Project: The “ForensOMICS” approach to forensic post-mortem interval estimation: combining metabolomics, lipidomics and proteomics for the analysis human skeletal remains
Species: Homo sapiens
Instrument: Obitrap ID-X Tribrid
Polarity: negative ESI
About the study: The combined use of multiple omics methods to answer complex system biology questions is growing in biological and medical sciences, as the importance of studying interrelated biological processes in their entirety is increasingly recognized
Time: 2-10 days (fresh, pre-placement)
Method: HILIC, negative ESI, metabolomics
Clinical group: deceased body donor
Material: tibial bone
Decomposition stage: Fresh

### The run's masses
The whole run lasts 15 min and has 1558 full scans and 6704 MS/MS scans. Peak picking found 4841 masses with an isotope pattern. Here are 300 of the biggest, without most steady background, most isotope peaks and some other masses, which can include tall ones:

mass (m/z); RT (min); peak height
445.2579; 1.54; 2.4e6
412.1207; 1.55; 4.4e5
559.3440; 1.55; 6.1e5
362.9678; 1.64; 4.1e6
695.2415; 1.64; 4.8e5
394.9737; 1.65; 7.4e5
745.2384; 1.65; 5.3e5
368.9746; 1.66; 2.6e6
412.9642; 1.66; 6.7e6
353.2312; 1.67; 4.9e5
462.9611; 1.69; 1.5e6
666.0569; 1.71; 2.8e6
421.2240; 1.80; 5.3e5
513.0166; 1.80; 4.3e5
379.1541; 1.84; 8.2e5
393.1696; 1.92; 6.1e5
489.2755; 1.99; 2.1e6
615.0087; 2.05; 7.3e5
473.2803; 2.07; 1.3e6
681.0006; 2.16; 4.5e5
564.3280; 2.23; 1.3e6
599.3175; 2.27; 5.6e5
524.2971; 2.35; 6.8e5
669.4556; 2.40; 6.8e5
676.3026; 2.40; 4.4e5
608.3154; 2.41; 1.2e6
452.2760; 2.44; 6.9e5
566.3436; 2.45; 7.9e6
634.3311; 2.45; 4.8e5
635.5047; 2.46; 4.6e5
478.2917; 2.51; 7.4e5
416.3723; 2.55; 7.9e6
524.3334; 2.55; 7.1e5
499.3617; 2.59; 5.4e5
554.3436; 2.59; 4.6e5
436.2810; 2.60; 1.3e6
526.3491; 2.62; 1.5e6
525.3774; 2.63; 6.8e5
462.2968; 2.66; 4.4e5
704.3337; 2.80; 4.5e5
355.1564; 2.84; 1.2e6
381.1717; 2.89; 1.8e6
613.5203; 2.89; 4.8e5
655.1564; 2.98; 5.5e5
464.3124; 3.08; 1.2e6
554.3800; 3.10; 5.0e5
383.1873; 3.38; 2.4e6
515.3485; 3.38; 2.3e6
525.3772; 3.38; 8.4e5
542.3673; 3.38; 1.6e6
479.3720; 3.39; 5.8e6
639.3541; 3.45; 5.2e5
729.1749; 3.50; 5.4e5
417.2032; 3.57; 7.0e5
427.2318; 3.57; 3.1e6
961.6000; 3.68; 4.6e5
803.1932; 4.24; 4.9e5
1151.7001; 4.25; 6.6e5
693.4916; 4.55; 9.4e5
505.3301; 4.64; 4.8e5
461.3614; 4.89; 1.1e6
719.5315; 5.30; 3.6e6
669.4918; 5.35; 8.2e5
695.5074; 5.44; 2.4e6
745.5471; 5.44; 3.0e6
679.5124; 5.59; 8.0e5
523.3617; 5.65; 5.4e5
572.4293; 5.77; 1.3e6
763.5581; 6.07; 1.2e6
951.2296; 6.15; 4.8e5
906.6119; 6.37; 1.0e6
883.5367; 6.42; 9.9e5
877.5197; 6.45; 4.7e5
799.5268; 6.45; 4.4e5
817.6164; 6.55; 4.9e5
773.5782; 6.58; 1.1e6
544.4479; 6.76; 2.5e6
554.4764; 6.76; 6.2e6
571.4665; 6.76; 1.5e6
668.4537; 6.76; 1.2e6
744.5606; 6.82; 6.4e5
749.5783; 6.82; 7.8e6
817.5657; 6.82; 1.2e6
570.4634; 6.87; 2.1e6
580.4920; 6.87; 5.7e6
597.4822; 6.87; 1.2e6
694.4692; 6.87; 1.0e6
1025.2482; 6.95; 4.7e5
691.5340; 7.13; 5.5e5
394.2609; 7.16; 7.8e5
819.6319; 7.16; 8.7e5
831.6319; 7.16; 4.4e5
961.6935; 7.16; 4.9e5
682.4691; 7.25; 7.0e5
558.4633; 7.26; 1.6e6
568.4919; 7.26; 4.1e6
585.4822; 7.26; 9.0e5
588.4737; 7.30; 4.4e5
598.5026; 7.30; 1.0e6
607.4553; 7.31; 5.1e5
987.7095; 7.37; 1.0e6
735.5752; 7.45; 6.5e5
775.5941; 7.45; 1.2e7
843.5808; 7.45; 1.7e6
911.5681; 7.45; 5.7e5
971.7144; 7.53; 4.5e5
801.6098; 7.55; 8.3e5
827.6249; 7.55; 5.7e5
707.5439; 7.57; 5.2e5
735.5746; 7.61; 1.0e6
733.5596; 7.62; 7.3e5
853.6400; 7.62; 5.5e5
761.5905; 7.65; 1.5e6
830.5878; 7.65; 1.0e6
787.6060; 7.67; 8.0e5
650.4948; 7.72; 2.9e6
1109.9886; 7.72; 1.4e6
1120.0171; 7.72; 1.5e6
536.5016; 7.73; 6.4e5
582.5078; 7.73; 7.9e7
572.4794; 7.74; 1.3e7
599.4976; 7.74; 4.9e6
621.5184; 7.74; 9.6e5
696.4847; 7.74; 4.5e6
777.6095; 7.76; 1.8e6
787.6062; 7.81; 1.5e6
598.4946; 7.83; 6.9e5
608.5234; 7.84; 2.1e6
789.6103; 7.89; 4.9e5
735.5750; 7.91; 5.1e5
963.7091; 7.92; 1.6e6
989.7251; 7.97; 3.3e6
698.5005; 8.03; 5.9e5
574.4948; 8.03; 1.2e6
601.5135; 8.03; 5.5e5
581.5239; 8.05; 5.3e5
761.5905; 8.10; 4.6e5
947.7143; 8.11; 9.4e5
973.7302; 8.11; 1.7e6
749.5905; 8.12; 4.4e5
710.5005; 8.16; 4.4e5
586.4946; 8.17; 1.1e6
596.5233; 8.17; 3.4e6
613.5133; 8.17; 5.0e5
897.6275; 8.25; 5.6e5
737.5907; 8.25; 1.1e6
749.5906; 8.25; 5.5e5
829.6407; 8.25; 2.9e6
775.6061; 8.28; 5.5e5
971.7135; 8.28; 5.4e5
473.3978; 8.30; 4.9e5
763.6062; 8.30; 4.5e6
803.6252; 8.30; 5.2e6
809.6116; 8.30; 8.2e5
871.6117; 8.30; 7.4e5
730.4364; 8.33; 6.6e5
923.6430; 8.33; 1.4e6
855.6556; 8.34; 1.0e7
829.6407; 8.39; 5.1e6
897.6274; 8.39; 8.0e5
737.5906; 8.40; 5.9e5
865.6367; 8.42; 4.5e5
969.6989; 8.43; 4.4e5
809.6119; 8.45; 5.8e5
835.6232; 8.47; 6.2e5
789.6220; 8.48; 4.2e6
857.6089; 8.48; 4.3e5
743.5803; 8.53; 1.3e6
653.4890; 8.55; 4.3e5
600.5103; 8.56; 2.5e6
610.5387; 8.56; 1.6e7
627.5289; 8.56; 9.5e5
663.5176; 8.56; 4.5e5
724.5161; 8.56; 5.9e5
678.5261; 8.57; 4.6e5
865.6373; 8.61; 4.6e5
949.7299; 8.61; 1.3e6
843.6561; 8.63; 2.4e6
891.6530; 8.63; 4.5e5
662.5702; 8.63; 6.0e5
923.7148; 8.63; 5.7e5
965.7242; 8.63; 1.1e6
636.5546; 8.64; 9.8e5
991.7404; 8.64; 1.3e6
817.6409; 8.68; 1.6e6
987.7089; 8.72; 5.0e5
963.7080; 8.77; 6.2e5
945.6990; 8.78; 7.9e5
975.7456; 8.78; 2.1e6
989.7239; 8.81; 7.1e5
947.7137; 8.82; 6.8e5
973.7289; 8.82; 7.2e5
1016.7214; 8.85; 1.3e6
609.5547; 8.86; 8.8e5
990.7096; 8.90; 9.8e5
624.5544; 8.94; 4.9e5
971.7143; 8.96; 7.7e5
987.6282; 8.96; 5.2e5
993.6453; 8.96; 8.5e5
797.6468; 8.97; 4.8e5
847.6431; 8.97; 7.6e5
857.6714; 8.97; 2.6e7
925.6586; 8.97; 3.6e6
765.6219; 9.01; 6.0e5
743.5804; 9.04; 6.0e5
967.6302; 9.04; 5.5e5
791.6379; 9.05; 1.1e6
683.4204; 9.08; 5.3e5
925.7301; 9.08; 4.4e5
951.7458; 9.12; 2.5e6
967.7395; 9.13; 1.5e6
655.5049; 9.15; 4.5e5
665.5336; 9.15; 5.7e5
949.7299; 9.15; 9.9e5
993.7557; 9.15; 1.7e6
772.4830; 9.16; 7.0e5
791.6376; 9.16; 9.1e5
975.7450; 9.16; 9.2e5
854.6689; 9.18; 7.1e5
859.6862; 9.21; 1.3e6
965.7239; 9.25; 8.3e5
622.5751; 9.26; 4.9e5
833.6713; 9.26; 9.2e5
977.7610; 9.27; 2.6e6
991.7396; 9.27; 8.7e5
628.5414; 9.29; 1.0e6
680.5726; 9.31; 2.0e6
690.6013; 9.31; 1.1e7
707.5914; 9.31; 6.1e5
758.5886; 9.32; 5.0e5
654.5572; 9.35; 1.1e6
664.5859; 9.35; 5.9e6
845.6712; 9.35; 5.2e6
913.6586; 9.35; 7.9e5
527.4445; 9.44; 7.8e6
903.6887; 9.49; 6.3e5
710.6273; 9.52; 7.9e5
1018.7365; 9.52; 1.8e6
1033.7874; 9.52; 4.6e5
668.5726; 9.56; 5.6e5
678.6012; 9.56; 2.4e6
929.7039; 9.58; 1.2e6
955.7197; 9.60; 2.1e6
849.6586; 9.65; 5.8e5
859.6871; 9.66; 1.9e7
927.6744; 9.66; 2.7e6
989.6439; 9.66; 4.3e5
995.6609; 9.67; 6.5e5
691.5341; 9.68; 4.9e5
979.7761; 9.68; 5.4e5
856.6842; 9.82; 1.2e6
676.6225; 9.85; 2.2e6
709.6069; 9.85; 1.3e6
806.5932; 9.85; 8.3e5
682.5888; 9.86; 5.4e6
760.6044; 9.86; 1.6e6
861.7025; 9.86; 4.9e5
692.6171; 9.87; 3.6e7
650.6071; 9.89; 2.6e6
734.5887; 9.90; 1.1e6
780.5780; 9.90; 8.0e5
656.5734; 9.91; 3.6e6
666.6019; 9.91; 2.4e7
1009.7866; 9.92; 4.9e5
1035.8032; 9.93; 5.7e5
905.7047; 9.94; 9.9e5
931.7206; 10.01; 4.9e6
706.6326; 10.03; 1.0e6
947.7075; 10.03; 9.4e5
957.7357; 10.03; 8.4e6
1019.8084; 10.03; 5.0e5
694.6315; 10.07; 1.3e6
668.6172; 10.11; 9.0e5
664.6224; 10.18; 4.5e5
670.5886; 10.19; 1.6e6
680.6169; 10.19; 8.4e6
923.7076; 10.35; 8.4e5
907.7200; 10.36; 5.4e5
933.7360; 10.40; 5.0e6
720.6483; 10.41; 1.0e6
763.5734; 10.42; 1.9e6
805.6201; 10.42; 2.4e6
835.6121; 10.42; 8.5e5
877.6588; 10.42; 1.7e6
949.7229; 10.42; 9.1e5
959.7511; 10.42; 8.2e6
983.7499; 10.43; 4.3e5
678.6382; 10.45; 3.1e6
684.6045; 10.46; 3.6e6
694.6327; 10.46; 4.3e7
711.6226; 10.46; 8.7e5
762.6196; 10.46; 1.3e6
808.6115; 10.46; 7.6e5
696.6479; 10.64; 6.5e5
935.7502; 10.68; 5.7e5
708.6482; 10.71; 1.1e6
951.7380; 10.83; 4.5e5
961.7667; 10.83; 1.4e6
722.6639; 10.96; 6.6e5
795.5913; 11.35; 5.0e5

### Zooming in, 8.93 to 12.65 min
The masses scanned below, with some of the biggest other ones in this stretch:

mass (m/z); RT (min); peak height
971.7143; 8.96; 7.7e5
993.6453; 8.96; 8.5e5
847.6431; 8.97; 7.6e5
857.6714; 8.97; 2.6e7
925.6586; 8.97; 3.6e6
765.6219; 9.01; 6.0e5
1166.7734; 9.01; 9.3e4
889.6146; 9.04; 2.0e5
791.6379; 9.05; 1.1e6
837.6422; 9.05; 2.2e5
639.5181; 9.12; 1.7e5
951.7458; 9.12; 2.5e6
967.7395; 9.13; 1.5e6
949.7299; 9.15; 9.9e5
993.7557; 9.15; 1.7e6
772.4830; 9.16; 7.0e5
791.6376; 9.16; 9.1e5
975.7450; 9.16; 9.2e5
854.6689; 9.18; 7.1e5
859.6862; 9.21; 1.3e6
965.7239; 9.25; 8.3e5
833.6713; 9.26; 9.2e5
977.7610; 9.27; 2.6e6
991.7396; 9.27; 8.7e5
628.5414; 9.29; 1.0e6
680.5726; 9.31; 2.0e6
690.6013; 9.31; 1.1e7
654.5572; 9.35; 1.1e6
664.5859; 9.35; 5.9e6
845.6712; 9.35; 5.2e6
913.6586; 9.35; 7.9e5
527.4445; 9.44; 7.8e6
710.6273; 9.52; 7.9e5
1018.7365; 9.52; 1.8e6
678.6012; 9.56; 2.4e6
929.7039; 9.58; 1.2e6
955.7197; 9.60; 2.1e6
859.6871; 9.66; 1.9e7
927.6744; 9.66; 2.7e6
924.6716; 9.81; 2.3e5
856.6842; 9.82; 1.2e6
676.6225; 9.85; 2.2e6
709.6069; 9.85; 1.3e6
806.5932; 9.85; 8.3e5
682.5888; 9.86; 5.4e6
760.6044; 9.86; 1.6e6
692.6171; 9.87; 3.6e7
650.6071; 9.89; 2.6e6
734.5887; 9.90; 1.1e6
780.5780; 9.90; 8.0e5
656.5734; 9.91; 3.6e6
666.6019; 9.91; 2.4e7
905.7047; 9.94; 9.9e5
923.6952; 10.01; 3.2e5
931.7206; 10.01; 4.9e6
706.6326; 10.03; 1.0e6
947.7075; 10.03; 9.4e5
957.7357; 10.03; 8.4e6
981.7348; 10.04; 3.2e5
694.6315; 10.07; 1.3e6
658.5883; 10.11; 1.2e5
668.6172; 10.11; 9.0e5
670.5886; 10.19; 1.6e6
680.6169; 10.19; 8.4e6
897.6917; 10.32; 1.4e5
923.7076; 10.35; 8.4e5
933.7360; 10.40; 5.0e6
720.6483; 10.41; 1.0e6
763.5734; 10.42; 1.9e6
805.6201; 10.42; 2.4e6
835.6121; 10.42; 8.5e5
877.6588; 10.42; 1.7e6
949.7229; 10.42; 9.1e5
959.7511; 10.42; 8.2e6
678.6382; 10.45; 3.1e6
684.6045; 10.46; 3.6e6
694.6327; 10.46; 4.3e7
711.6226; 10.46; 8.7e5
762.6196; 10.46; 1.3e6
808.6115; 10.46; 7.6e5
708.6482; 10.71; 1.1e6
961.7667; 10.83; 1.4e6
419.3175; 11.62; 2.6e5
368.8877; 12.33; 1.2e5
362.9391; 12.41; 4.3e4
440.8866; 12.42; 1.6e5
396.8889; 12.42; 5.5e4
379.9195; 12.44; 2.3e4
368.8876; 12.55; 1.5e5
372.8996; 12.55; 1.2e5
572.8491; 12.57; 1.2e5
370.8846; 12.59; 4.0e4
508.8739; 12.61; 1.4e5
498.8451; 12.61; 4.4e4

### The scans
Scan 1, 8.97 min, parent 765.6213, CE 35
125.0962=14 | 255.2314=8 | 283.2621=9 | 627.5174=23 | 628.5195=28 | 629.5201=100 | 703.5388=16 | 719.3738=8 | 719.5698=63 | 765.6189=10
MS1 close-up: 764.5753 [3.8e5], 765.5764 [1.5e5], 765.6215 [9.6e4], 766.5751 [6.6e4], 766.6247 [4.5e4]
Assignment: Best ion formula, uncertain: C46H85O8-. Some main peaks are unassigned, so the spectrum may be mixed. The spectrum may be mixed.

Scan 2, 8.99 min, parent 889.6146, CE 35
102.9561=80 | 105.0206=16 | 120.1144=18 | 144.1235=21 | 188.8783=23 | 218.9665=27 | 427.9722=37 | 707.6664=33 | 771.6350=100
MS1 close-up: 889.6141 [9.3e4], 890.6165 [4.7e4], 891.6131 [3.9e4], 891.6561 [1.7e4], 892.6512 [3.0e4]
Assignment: No formula scored well. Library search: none.

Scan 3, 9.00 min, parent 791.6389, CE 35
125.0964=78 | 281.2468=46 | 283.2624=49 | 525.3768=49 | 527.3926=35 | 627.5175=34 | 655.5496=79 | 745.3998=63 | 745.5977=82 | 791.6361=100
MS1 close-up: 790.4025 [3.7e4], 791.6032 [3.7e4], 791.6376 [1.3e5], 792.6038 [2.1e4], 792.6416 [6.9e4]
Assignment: Best ion formula, uncertain: C48H87O8-.
Assigned peaks: 125.0964 C8H13O- | 281.2468 C18H33O2- | 283.2624 C18H35O2- | 525.3768 C30H53O7- | 527.3926 C30H55O7- | 627.5175 C37H71O7- | 655.5496 C39H75O7- | 745.5977 C46H81O7- | 791.6361 precursor

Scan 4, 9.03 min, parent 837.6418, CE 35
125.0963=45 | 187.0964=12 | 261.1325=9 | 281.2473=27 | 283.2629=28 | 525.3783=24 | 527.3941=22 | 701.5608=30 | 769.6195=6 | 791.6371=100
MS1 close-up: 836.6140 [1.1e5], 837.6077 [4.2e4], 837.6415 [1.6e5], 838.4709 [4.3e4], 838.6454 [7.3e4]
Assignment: The ion is C49H89O10-. Confidence 0.97. Likely class: Glycerolipids.
Assigned peaks: 125.0963 C8H13O- | 187.0964 C9H15O4- | 261.1325 C12H21O6- | 281.2473 C18H33O2- | 283.2629 C18H35O2- | 525.3783 C30H53O7- | 527.3941 C30H55O7- | 701.5608 C40H77O9- | 769.6195 C45H85O9- | 791.6371 C48H87O8-

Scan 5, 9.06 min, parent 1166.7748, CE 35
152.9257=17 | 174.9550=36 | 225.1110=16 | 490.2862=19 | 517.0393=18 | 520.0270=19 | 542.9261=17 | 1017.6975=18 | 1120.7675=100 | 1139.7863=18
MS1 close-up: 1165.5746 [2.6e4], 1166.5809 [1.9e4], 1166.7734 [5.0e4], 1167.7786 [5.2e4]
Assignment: Best ion formula, uncertain: C60H112NO20-. A better scan would help confirm this. Confidence 0.73.
Assigned peaks: 225.1110 C12H17O4- | 490.2862 C20H44NO12- | 1120.7675 C59H110NO18-

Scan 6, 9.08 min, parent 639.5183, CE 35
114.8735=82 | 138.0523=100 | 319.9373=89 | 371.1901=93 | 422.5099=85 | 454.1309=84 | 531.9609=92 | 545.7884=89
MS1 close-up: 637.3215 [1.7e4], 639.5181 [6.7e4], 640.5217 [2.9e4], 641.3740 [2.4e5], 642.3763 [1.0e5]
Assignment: Likely inorganic or metal-containing ion. Confidence 0.65.

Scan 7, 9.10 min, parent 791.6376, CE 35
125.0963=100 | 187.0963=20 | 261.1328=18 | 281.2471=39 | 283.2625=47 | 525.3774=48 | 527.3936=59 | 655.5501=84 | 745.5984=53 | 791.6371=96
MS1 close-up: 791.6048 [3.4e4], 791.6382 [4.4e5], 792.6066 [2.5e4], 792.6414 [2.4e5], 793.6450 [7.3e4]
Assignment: Best ion formula, uncertain: C48H87O8-.
Assigned peaks: 125.0963 C8H13O- | 187.0963 C9H15O4- | 261.1328 C12H21O6- | 281.2471 C18H33O2- | 283.2625 C18H35O2- | 525.3774 C30H53O7- | 527.3936 C30H55O7- | 655.5501 C39H75O7- | 745.5984 C46H81O7- | 791.6371 precursor

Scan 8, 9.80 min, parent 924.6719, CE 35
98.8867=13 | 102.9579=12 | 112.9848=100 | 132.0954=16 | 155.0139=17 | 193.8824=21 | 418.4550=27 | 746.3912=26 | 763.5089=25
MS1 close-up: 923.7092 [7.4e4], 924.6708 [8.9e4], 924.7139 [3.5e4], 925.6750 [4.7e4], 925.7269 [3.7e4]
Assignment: The ion is C50H95NNaO12-. This ion alone may not settle the call. Confidence 0.97.
Assigned peaks: 112.9848 C2H2NaO4-

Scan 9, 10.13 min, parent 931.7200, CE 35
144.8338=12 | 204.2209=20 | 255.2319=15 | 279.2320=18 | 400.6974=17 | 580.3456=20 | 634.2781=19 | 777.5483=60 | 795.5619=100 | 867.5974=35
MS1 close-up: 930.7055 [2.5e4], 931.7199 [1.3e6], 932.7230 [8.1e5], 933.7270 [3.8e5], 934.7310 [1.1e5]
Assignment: Best ion formula, uncertain: C56H99O10-. A better scan would help confirm this. Some main peaks are unassigned, so the spectrum may be mixed.

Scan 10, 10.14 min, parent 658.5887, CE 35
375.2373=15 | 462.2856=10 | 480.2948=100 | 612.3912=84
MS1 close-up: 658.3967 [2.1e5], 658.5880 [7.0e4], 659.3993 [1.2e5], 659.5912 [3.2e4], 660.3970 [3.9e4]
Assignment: Best ion formula, uncertain: C40H81ClNO3-. This ion alone may not settle the call. Some main peaks are unassigned, so the spectrum may be mixed. The spectrum may be mixed.

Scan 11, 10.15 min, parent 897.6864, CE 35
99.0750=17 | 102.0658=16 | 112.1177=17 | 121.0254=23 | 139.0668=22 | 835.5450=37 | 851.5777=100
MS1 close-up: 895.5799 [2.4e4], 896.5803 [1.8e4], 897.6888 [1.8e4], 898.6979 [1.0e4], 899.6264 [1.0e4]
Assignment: Best ion formula, uncertain: C48H99ClN2O8P-. This ion alone may not settle the call. Some main peaks are unassigned, so the spectrum may be mixed.

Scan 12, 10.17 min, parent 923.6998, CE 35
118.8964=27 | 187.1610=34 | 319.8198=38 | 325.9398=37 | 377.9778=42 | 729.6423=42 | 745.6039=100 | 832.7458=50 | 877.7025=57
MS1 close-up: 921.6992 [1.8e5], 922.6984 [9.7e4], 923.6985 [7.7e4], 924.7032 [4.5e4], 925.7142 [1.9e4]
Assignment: Best ion formula, uncertain: C61H93O6-. The selected precursor is its M+2 isotope peak.

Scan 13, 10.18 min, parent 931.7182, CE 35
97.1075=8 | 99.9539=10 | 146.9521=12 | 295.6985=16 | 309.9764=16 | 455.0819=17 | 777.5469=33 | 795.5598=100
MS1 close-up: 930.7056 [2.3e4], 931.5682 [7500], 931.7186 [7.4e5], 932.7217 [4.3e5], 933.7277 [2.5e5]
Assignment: Best ion formula, uncertain: C56H99O10-. A better scan would help confirm this. Some main peaks are unassigned, so the spectrum may be mixed.

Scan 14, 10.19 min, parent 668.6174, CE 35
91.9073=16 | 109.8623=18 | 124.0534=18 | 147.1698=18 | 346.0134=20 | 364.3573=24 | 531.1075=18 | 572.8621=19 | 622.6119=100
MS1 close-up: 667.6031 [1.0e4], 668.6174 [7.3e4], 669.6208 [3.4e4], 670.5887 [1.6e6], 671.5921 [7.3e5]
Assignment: Best ion formula, uncertain: C41H82NO5-. Confidence 0.75.
Assigned peaks: 364.3573 C24H46NO- | 622.6119 C40H80NO3-

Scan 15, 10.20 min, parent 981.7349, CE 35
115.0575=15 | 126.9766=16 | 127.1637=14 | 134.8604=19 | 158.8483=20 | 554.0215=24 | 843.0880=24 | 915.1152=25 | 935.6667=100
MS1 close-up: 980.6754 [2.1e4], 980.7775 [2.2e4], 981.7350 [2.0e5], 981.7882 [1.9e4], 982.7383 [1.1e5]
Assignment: Best ion formula, uncertain: C60H101O10-. This ion alone may not settle the call. Some main peaks are unassigned, so the spectrum may be mixed.

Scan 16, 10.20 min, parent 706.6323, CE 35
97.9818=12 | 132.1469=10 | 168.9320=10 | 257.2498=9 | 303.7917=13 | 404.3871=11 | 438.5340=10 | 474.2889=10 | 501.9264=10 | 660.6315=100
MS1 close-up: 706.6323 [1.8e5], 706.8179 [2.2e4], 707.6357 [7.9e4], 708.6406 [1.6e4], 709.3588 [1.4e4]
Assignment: Tentatively the lipid Cer 43:2;O2 (C43H83NO3, [M+HCOO]-). Confidence 0.69.
Assigned peaks: 257.2498 C16H33O2- | 404.3871 C27H50NO- | 660.6315 C43H82NO3-

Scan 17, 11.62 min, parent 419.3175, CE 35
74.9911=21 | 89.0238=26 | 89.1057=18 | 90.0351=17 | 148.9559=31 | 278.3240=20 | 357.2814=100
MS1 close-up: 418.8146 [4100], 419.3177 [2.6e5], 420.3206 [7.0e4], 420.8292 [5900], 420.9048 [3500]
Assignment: No formula scored well. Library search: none.

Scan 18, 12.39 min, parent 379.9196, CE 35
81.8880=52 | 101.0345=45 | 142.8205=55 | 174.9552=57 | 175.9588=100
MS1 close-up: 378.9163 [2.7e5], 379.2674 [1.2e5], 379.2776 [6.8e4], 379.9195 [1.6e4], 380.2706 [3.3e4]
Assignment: Likely inorganic or metal-containing ion. Confidence 0.65. The spectrum may be mixed.

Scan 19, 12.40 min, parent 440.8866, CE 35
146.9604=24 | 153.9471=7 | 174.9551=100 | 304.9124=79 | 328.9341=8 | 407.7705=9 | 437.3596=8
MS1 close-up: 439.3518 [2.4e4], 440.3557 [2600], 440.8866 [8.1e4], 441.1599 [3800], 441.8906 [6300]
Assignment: Likely inorganic or metal-containing ion. A better scan would help confirm this. Confidence 0.78.

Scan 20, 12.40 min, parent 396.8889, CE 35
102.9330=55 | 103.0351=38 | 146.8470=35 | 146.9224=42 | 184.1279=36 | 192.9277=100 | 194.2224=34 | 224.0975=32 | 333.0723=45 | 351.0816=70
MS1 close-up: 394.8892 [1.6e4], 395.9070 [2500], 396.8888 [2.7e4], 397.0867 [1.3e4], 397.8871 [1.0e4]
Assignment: Likely inorganic or metal-containing ion. Confidence 0.80.

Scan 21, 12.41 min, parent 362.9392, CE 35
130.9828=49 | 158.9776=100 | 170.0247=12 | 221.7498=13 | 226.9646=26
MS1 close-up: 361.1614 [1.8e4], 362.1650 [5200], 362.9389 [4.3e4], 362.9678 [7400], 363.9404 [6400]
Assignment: Likely inorganic or metal-containing ion. Confidence 0.65.

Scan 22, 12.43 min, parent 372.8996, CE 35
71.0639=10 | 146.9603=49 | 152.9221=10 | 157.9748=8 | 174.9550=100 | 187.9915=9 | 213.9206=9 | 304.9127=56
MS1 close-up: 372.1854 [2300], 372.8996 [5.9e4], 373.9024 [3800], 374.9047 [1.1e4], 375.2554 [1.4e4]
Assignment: Likely inorganic or metal-containing ion. Confidence 0.80.

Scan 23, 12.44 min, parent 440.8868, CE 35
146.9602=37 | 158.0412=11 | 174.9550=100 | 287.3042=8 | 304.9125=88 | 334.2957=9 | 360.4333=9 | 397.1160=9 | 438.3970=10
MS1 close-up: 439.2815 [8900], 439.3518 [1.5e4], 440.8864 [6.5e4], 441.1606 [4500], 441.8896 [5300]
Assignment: Likely inorganic or metal-containing ion. A better scan would help confirm this. Confidence 0.78.

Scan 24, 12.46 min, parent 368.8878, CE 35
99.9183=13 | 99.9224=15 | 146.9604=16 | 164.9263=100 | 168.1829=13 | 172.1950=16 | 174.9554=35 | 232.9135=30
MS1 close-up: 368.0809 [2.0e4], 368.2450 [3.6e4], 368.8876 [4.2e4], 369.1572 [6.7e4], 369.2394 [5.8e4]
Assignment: Likely inorganic or metal-containing ion. Confidence 0.80. The spectrum may be mixed.

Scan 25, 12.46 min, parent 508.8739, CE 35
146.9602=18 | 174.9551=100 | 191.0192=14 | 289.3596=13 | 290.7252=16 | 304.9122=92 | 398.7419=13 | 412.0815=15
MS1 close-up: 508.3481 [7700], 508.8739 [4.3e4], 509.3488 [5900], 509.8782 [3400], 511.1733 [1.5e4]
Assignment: Likely inorganic or metal-containing ion. Confidence 0.80.

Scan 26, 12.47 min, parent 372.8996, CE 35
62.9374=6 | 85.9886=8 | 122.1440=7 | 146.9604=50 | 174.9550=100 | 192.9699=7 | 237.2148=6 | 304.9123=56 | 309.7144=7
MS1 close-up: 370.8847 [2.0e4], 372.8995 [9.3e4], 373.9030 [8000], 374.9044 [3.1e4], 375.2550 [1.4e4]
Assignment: Likely inorganic or metal-containing ion. Confidence 0.80.

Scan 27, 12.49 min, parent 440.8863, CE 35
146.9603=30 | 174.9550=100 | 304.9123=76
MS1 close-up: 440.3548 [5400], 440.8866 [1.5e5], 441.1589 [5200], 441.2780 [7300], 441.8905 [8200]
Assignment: Likely inorganic or metal-containing ion. A better scan would help confirm this. Confidence 0.78.

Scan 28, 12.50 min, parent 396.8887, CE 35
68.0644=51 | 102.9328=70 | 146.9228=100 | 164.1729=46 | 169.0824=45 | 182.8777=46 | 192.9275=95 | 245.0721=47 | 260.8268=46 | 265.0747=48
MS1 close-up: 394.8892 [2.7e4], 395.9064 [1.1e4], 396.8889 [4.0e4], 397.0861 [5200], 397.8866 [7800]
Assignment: Likely inorganic or metal-containing ion. A better scan would help confirm this. Confidence 0.78.

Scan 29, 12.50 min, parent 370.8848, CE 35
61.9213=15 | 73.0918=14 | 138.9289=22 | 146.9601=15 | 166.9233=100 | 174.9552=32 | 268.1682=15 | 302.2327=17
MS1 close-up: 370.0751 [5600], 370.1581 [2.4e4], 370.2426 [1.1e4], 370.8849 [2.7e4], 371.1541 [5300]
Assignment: Likely inorganic or metal-containing ion. Confidence 0.80.

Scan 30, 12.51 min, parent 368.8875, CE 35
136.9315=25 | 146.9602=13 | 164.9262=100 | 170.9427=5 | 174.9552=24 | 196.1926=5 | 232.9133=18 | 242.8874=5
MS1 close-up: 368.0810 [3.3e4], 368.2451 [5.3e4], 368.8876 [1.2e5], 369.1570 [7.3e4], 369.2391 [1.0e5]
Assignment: Likely inorganic or metal-containing ion. Confidence 0.80. The spectrum may be mixed.

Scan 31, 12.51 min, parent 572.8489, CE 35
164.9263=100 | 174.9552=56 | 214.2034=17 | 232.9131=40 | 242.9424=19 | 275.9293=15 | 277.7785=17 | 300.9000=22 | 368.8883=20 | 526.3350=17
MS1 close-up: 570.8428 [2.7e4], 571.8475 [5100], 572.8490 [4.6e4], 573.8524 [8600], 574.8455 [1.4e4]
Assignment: Likely inorganic or metal-containing ion. Confidence 0.80.

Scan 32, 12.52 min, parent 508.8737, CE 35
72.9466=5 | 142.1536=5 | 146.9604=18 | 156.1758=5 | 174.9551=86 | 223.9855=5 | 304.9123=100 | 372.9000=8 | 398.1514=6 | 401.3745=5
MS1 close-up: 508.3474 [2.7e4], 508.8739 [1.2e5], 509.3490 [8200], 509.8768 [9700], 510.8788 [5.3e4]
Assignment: Likely inorganic or metal-containing ion. Confidence 0.80.

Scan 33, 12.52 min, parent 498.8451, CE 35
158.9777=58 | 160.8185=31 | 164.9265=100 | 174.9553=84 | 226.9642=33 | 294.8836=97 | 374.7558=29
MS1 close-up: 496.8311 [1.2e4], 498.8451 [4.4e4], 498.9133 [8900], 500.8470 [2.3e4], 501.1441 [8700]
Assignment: Likely inorganic or metal-containing ion. Confidence 0.80.

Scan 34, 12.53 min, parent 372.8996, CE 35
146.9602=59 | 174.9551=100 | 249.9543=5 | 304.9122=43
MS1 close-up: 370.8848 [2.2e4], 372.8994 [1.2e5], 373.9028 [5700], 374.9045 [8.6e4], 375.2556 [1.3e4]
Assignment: Likely inorganic or metal-containing ion. Confidence 0.80.

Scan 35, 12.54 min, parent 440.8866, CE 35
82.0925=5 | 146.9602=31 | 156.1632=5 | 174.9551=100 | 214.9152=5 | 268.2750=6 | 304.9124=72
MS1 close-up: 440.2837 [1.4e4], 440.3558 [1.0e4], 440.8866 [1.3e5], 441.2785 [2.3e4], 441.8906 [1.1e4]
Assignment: Likely inorganic or metal-containing ion. A better scan would help confirm this. Confidence 0.78.

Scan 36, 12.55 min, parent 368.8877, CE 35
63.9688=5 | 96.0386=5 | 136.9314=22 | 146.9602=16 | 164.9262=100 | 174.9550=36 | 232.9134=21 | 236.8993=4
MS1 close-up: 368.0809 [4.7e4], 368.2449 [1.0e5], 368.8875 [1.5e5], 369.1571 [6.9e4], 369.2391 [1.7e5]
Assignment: Likely inorganic or metal-containing ion. Confidence 0.80. The spectrum may be mixed.

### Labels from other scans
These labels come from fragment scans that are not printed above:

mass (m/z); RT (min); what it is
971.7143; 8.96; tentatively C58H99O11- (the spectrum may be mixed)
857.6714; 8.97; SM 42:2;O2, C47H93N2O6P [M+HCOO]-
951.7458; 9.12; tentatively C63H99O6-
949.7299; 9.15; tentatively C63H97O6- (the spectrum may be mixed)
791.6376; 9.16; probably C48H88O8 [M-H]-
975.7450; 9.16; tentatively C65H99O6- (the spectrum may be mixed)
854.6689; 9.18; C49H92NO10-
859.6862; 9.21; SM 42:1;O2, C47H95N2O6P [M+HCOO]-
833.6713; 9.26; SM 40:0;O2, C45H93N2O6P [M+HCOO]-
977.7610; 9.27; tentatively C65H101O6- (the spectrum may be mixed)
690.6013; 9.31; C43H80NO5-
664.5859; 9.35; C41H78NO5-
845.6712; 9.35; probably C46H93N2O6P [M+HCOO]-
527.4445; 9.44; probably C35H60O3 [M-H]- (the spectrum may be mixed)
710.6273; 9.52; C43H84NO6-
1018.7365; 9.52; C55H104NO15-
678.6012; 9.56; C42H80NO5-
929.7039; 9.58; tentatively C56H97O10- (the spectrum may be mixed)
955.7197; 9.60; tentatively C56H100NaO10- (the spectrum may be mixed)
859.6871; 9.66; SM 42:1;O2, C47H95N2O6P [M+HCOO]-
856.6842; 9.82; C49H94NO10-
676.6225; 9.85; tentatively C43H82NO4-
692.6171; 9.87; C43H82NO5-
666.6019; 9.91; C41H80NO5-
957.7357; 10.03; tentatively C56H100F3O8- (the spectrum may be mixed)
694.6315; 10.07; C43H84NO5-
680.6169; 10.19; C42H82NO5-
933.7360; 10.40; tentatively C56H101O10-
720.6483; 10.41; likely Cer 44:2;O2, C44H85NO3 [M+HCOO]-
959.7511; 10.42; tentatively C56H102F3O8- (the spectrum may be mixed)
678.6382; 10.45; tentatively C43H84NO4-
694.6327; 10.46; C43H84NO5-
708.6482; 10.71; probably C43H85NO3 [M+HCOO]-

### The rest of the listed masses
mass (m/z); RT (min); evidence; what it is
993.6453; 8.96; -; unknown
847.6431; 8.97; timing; probably [M+Cl]- of the molecule that gives 857.6714 (SM 42:2;O2)
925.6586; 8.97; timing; probably [M+HCOO+HCOONa]- of the molecule that gives 857.6714 (SM 42:2;O2)
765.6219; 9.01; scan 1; tentatively C46H85O8- (the spectrum may be mixed)
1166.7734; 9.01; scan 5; tentatively C60H112NO20-
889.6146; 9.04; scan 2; unknown
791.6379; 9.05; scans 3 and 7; tentatively C48H87O8-
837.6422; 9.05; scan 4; C49H89O10-
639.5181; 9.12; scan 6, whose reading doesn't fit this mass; unknown
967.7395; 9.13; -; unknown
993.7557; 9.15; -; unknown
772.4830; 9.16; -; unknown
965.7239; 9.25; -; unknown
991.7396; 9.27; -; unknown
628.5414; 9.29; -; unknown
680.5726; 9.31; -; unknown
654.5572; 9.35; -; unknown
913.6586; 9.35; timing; probably [M+HCOO+HCOONa]- of the molecule that gives 845.6712 (C46H93N2O6P)
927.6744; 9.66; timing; probably [M+HCOO+HCOONa]- of the molecule that gives 859.6871 (SM 42:1;O2)
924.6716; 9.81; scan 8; probably C50H95NNaO12-
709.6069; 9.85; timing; probably [M+NO3]- of the molecule that gives 692.6171 (C42H81NO3)
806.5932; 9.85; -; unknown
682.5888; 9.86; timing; probably [M+Cl]- of the molecule that gives 692.6171 (C42H81NO3)
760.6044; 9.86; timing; probably [M+HCOO+HCOONa]- of the molecule that gives 692.6171 (C42H81NO3)
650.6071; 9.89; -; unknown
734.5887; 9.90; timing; probably [M+HCOO+HCOONa]- of the molecule that gives 666.6019 (C40H79NO3)
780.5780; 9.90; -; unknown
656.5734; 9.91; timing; probably [M+Cl]- of the molecule that gives 666.6019 (C40H79NO3)
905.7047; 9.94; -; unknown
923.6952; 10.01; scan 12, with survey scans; probably an isotope peak of 922.6973
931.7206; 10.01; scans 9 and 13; tentatively C56H99O10- (the spectrum may be mixed)
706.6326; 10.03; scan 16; tentatively Cer 43:2;O2, C43H83NO3 [M+HCOO]-
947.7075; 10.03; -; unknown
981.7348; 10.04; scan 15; tentatively C60H101O10- (the spectrum may be mixed)
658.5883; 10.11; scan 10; tentatively C40H81ClNO3- (the spectrum may be mixed)
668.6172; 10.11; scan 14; tentatively C41H82NO5-
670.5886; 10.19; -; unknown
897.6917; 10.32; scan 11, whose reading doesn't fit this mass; unknown
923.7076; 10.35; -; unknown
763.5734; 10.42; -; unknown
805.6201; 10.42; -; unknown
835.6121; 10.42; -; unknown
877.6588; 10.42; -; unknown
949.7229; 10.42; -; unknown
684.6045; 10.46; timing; probably [M+Cl]- of the molecule that gives 694.6327 (C42H83NO3)
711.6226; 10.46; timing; probably [M+NO3]- of the molecule that gives 694.6327 (C42H83NO3)
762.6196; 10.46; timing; probably [M+HCOO+HCOONa]- of the molecule that gives 694.6327 (C42H83NO3)
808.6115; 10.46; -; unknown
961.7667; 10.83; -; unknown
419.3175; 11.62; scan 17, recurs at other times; unknown (perhaps background, or a peak's tail)
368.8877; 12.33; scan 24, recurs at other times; probably an inorganic or metal-containing ion (perhaps background, or a peak's tail)
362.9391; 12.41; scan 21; probably an inorganic or metal-containing ion
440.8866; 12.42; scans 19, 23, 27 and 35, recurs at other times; probably an inorganic or metal-containing ion (perhaps background, or a peak's tail)
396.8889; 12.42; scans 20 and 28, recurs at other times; probably an inorganic or metal-containing ion (perhaps background, or a peak's tail)
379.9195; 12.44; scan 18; probably an inorganic or metal-containing ion
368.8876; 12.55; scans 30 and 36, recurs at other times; probably an inorganic or metal-containing ion (perhaps background, or a peak's tail)
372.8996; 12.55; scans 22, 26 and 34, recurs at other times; probably an inorganic or metal-containing ion (perhaps background, or a peak's tail)
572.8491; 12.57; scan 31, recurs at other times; probably an inorganic or metal-containing ion (perhaps background, or a peak's tail)
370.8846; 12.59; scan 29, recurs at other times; probably an inorganic or metal-containing ion (perhaps background, or a peak's tail)
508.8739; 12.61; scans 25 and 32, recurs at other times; probably an inorganic or metal-containing ion (perhaps background, or a peak's tail)
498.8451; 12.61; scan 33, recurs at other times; probably an inorganic or metal-containing ion (perhaps background, or a peak's tail)

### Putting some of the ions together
- At 8.97 min, 3 masses probably come from one molecule, SM 42:2;O2 (C47H93N2O6P): 857.6714 [M+HCOO]-, 847.6431 [M+Cl]- and 925.6586 [M+HCOO+HCOONa]-.
- At 9.35 min, 2 masses probably come from one molecule, C46H93N2O6P: 845.6712 [M+HCOO]- and 913.6586 [M+HCOO+HCOONa]-.
- At 9.66 min, 2 masses probably come from one molecule, SM 42:1;O2 (C47H95N2O6P): 859.6871 [M+HCOO]- and 927.6744 [M+HCOO+HCOONa]-.
- At 9.87 min, 4 masses probably come from one molecule, C42H81NO3: 692.6171 [M+HCOO]-, 682.5888 [M+Cl]-, 709.6069 [M+NO3]- and 760.6044 [M+HCOO+HCOONa]-.
- At 9.91 min, 3 masses probably come from one molecule, C40H79NO3: 666.6019 [M+HCOO]-, 656.5734 [M+Cl]- and 734.5887 [M+HCOO+HCOONa]-.
- At 10.46 min, 4 masses probably come from one molecule, C42H83NO3: 694.6327 [M+HCOO]-, 684.6045 [M+Cl]-, 711.6226 [M+NO3]- and 762.6196 [M+HCOO+HCOONa]-.